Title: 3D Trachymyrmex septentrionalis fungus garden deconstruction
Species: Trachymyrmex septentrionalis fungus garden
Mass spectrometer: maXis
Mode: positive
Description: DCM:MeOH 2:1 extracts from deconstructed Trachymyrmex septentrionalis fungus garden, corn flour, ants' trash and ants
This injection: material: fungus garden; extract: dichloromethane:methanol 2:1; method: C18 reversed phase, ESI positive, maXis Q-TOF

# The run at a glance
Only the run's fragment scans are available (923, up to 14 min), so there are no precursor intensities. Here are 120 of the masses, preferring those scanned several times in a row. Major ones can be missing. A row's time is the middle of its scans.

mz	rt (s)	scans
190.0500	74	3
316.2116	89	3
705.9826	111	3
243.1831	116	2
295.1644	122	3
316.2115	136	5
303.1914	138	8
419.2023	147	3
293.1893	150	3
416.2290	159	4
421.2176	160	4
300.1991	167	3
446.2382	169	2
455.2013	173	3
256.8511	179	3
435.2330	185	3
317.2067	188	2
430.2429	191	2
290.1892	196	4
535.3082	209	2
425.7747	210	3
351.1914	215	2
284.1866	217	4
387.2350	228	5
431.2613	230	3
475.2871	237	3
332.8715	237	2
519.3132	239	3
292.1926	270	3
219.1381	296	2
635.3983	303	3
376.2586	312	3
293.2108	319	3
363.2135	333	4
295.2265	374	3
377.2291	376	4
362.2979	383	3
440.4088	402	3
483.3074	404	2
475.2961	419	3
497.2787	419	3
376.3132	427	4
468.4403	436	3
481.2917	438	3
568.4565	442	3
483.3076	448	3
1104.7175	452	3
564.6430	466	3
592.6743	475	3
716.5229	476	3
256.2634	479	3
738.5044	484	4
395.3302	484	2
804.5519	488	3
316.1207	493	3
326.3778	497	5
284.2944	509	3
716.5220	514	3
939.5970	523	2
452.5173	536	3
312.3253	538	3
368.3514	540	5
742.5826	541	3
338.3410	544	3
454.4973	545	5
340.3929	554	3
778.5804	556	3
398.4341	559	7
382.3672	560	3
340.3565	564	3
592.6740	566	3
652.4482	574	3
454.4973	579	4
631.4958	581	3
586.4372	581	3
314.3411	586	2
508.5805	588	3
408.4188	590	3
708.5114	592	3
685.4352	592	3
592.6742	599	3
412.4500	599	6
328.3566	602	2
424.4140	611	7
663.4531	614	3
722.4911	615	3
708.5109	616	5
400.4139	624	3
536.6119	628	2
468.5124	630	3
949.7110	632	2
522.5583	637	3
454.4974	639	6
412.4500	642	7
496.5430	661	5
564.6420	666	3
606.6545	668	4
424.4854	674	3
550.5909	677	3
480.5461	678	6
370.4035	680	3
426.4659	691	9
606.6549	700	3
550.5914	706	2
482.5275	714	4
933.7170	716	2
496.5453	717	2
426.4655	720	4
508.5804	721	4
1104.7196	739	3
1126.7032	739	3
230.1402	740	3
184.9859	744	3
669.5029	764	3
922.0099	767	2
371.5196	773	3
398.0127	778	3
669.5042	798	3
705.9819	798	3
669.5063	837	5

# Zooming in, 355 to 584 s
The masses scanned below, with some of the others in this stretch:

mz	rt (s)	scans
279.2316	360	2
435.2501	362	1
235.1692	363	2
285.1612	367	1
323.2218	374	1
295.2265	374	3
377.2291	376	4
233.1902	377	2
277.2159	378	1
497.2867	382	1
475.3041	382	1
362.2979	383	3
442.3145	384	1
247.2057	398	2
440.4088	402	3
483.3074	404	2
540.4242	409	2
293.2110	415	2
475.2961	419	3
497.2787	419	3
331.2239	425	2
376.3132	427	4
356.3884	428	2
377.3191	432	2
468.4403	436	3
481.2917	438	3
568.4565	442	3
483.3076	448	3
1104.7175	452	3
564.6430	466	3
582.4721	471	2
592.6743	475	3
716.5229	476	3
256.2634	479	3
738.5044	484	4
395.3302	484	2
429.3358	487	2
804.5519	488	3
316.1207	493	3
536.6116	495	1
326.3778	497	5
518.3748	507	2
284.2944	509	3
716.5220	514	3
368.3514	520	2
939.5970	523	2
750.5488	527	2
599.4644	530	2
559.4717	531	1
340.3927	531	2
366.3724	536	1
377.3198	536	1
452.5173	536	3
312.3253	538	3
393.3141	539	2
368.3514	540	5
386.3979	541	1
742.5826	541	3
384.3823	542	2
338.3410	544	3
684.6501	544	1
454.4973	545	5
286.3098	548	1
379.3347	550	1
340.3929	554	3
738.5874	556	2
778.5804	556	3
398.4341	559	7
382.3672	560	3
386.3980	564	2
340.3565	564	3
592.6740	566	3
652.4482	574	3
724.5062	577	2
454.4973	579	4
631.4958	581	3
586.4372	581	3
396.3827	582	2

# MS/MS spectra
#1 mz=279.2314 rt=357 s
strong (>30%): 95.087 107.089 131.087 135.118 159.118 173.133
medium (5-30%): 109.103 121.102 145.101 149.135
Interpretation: Composition C18H31O2+; not identified further. This scan alone may not settle the call.

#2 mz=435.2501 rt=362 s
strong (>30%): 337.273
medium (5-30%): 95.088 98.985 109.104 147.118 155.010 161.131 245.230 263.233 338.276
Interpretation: Probably LPA 18:2, C21H39O7P, as [M+H]+. This scan alone may not settle the call.
Annotated peaks: m/z 337.273 C21H37O3+ loss of H3PO4; m/z 155.010 C3H8O5P+; m/z 147.118 C11H15+; m/z 98.985 H4O4P+

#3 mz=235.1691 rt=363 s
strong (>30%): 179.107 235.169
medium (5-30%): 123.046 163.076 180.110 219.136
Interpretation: Tentatively 3,5-Ditert-butyl-4-hydroxybenzaldehyde, CC(C)(C)c1cc(C=O)cc(C(C)(C)C)c1O (C15H22O2, [M+H]+). This scan alone may not settle the call.
Annotated peaks: m/z 235.169 C15H23O2+ precursor; m/z 179.107 C11H15O2+ loss of C4H8; m/z 163.076 C10H11O2+ loss of C5H12
Structure candidates for C15H22O2 [M+H]+, most likely first: 0.68 3,5-Ditert-butyl-4-hydroxybenzaldehyde, CC(C)(C)c1cc(C=O)cc(C(C)(C)C)c1O; 0.14 3,5-Di-tert-butylsalicylaldehyde, CC(C)(C)c1cc(C=O)c(O)c(C(C)(C)C)c1; 0.04 3,5-Di-tert-butylbenzoic acid, CC(C)(C)c1cc(C(=O)O)cc(C(C)(C)C)c1; 0.14 none of these

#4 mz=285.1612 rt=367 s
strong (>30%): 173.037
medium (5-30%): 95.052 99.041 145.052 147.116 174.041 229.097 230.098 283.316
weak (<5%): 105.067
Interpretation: Likely formula C15H25O3P ([M+H]+, ion C15H26O3P+). This scan alone may not settle the call.
Annotated peaks: m/z 173.037 C7H10O3P+; m/z 147.116 C11H15+

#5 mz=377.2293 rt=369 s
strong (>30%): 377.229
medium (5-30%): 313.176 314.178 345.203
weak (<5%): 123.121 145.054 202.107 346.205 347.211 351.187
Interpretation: Ion formula probably C20H34NaO5+. This scan alone may not settle the call.

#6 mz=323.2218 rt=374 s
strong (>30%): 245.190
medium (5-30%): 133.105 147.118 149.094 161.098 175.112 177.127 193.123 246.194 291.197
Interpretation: Likely formula C19H30O4 ([M+H]+, ion C19H31O4+).
Annotated peaks: m/z 291.197 C18H27O3+ loss of CH4O; m/z 245.190 C17H25O+ loss of C2H6O3; m/z 193.123 C12H17O2+; m/z 175.112 C12H15O+; m/z 161.098 C11H13O+; m/z 147.118 C11H15+

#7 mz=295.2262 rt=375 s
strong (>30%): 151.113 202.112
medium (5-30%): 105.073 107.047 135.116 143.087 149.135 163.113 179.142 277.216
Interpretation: Composition C18H31O3+; not identified further. This scan alone may not settle the call. Much of the strong signal is not assigned to this ion.

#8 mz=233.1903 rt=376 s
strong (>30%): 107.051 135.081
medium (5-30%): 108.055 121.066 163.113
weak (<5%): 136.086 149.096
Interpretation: Ion formula probably C16H25O+. The call may need more than this one scan. Much of the strong signal is not assigned to this ion.

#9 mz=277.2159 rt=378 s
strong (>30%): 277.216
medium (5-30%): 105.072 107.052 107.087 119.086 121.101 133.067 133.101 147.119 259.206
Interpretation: Composition C18H29O2+; not identified further.

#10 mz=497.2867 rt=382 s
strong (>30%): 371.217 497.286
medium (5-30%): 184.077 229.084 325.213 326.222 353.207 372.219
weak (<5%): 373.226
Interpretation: Ion formula probably C28H42NaO6+. Another ion of the same compound would help confirm this.

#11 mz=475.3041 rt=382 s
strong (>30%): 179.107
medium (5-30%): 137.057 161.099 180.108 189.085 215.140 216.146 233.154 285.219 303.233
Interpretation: Ion formula probably C28H43O6+. This scan alone may not settle the call.
Annotated peaks: m/z 303.233 C20H31O2+; m/z 233.154 C15H21O2+; m/z 179.107 C11H15O2+

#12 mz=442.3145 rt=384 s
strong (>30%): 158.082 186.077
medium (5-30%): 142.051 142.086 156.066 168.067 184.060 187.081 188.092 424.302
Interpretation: Ion formula probably C24H44NO6+.
Annotated peaks: m/z 188.092 C8H14NO4+; m/z 186.077 C8H12NO4+; m/z 184.060 C8H10NO4+; m/z 168.067 C8H10NO3+; m/z 158.082 C7H12NO3+; m/z 156.066 C7H10NO3+; m/z 142.086 C7H12NO2+; m/z 142.051 C6H8NO3+

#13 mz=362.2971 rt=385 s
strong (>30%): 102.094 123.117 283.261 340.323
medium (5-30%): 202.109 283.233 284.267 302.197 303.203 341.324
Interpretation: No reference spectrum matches. Formula: undetermined. Fragments with one fitting formula: 123.117 C9H15+.

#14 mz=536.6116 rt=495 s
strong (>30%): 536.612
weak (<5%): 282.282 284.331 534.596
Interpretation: Composition C37H78N+; not identified further. Class: Organonitrogen compounds.
Annotated peaks: m/z 536.612 C37H78N+ precursor; m/z 284.331 C19H42N+
Structure candidates, most likely first: 0.29 heptadecyl-dimethyl-octadecylazanium, CCCCCCCCCCCCCCCCCC[N+](C)(C)CCCCCCCCCCCCCCCCC as [M]+; 0.10 N-methyl-N-octadecyloctadecan-1-amine, CCCCCCCCCCCCCCCCCCN(C)CCCCCCCCCCCCCCCCCC as [M+H]+; 0.61 none of these

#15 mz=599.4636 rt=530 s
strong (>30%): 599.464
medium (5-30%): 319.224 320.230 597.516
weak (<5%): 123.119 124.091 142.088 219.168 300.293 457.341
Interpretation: Ion formula probably C36H64NaO5+. This scan alone may not settle the call.

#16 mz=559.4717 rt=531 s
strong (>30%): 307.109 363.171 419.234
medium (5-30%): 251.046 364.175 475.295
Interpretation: Ion formula probably C36H63O4+. This scan alone may not settle the call. Much of the strong signal is not assigned to this ion.

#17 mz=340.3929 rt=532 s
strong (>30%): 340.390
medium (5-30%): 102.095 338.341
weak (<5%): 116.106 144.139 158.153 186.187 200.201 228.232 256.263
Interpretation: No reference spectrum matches. Formula: undetermined.

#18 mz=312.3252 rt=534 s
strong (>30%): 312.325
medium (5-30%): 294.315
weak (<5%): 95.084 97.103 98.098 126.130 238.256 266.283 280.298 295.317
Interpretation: Ion formula probably C20H42NO+. This scan alone may not settle the call.
Annotated peaks: m/z 312.325 C20H42NO+ precursor; m/z 294.315 C20H40N+ loss of H2O; m/z 266.283 C18H36N+ loss of C2H6O

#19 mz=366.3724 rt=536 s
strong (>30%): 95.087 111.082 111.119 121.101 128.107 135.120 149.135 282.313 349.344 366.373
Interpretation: Ion formula probably C24H48NO+. This scan alone may not settle the call.

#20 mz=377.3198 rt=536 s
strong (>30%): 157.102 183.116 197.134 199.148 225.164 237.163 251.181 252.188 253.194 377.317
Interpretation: Ion formula probably C28H41+.
Annotated peaks: m/z 253.194 C19H25+; m/z 252.188 C19H24+•; m/z 251.181 C19H23+; m/z 237.163 C18H21+; m/z 225.164 C17H21+; m/z 199.148 C15H19+; m/z 197.134 C15H17+; m/z 157.102 C12H13+
Structure candidates, most likely first: 0.08 CC(C)C(C)C=CC(C)C1CC=C2C3=C(CCC21C)C1(C)CCC(O)CC1=CC3 as [M+H-H2O]+; 0.07 CC(C)C(C)C=CC(C)C1CCC2C3=CC=C4C=CCCC4(C)C3=CCC21C as [M+H]+; 0.85 none of these

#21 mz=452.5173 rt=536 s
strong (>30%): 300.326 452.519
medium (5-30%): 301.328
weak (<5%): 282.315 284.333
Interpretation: Ion formula probably C31H66N+.

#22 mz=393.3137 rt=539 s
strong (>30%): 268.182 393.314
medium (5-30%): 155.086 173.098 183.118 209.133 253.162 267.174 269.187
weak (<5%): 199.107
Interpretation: Ion formula probably C28H41O+. This scan alone may not settle the call.
Annotated peaks: m/z 393.314 C28H41O+ precursor; m/z 268.182 C19H24O+•; m/z 267.174 C19H23O+; m/z 209.133 C16H17+; m/z 183.118 C14H15+; m/z 173.098 C12H13O+; m/z 155.086 C12H11+
Structure candidates for C28H40O [M+H]+, most likely first: 0.17 Ergosta-4,6,8(14),22-tetraen-3-one, CC(C)C(C)C=CC(C)C1CCC2=C3C=CC4=CC(=O)CCC4(C)C3CCC21C; 0.09 CC(C)C(C)C=CC(C)C1CCC2C3C=CC4=CC(=O)CCC4(C)C3=CCC12C; 0.04 24-methylenecholesta-4,6,8(14)-trien-3-one, C=C(CCC(C)C1CCC2=C3C=CC4=CC(=O)CCC4(C)C3CCC21C)C(C)C; 0.70 none of these

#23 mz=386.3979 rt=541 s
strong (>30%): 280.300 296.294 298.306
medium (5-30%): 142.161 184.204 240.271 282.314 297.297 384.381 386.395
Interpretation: Ion formula probably C24H52NO2+. This scan alone may not settle the call. Much of the strong signal is not assigned to this ion.

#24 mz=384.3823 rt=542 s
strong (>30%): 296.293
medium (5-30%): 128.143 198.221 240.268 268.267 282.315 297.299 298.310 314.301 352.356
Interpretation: Composition C24H50NO2+; not identified further. This scan alone may not settle the call.

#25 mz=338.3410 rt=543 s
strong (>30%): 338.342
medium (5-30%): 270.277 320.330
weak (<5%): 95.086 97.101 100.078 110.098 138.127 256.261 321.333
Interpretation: Composition C22H44NO+; not identified further. This scan alone may not settle the call.

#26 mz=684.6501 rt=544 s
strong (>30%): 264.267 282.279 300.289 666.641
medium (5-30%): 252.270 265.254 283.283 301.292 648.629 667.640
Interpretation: Tentatively the lipid Cer 42:0;O4 (C42H85NO5, [M+H]+).
Annotated peaks: m/z 666.641 C42H84NO4+ loss of H2O; m/z 648.629 C42H82NO3+ loss of 2 H2O; m/z 300.289 C18H38NO2+; m/z 282.279 C18H36NO+; m/z 265.254 C18H33O+; m/z 252.270 C17H34N+

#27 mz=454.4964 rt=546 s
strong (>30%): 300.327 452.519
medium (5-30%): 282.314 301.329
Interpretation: Ion formula probably C30H64NO+.
Annotated peaks: m/z 300.327 C19H42NO+

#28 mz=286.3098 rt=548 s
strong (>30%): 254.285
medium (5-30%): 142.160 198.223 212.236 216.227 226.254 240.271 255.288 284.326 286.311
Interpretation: Likely formula C18H39NO ([M+H]+, ion C18H40NO+). This scan alone may not settle the call.
Annotated peaks: m/z 286.311 C18H40NO+ precursor; m/z 254.285 C17H36N+ loss of CH4O; m/z 240.271 C16H34N+ loss of C2H6O; m/z 226.254 C15H32N+ loss of C3H8O; m/z 198.223 C13H28N+ loss of C5H12O; m/z 142.160 C9H20N+

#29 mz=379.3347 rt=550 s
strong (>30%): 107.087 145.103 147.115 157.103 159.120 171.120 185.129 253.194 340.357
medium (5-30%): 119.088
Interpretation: Composition C28H43+; not identified further. This scan alone may not settle the call. Much of the strong signal is not assigned to this ion.

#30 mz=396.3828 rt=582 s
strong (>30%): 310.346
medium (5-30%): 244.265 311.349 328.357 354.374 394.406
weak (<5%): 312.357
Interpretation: Ion formula probably C25H50NO2+.
Annotated peaks: m/z 354.374 C23H48NO+ loss of C2H2O; m/z 328.357 C21H46NO+ loss of C4H4O; m/z 310.346 C21H44N+ loss of C4H6O2; m/z 244.265 C15H34NO+

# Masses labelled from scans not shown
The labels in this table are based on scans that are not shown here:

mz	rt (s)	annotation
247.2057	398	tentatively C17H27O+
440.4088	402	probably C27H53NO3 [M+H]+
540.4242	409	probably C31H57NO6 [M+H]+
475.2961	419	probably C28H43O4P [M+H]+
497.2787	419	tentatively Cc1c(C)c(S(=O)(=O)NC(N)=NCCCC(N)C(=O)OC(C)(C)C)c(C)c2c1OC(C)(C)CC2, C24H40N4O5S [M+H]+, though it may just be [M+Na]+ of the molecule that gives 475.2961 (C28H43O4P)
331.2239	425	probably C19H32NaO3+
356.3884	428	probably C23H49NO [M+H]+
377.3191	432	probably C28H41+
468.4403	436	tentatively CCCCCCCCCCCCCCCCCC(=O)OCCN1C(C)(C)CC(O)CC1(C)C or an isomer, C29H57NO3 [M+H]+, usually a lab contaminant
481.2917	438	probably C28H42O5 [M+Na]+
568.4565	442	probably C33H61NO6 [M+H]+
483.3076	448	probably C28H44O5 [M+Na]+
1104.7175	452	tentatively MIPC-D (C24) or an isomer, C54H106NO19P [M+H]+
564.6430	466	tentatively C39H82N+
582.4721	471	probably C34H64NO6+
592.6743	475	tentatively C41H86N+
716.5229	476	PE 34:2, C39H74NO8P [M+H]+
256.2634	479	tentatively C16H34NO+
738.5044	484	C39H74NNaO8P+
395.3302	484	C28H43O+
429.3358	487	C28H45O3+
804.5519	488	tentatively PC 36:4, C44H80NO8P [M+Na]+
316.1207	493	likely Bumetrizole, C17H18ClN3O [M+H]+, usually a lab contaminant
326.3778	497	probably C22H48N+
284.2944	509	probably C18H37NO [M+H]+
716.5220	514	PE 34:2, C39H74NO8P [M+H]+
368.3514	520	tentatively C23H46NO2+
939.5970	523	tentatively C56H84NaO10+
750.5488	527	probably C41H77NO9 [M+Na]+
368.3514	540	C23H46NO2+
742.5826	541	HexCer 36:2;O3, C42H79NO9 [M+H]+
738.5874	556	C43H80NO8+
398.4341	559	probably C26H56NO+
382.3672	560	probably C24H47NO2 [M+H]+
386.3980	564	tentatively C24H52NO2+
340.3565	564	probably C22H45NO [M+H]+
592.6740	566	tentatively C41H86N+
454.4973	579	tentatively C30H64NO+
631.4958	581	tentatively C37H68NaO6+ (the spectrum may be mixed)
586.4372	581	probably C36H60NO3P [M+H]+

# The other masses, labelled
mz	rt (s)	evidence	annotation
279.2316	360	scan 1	probably C18H31O2+
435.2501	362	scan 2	likely LPA 18:2, C21H39O7P [M+H]+
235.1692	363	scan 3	tentatively 3,5-Ditert-butyl-4-hydroxybenzaldehyde, C15H22O2 [M+H]+, usually a lab contaminant
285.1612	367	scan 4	probably C15H25O3P [M+H]+
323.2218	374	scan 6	probably C19H30O4 [M+H]+
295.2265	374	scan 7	probably C18H31O3+ (the spectrum may be mixed)
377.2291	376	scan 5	tentatively C20H34NaO5+
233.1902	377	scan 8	tentatively C16H25O+ (the spectrum may be mixed)
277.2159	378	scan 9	probably C18H29O2+
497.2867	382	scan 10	tentatively C28H42NaO6+
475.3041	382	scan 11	tentatively C28H43O6+
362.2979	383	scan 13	unknown
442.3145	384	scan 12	tentatively C24H44NO6+
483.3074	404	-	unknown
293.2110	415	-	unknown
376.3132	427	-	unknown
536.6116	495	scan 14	C37H78N+
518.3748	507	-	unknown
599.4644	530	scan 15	tentatively C36H64NaO5+
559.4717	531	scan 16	tentatively C36H63O4+ (the spectrum may be mixed)
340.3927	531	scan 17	unknown
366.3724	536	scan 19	tentatively C24H48NO+
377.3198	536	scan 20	tentatively C28H41+
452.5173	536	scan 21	tentatively C31H66N+
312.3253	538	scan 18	tentatively C20H42NO+
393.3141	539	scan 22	tentatively C28H41O+
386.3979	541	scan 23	tentatively C24H52NO2+ (the spectrum may be mixed)
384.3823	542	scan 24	probably C24H50NO2+
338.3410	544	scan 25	probably C22H44NO+
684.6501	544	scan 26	tentatively Cer 42:0;O4, C42H85NO5 [M+H]+
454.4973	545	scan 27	tentatively C30H64NO+
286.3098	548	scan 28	probably C18H39NO [M+H]+
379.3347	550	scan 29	probably C28H43+ (the spectrum may be mixed)
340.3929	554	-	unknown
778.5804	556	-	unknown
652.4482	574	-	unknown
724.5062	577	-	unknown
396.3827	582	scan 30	tentatively C25H50NO2+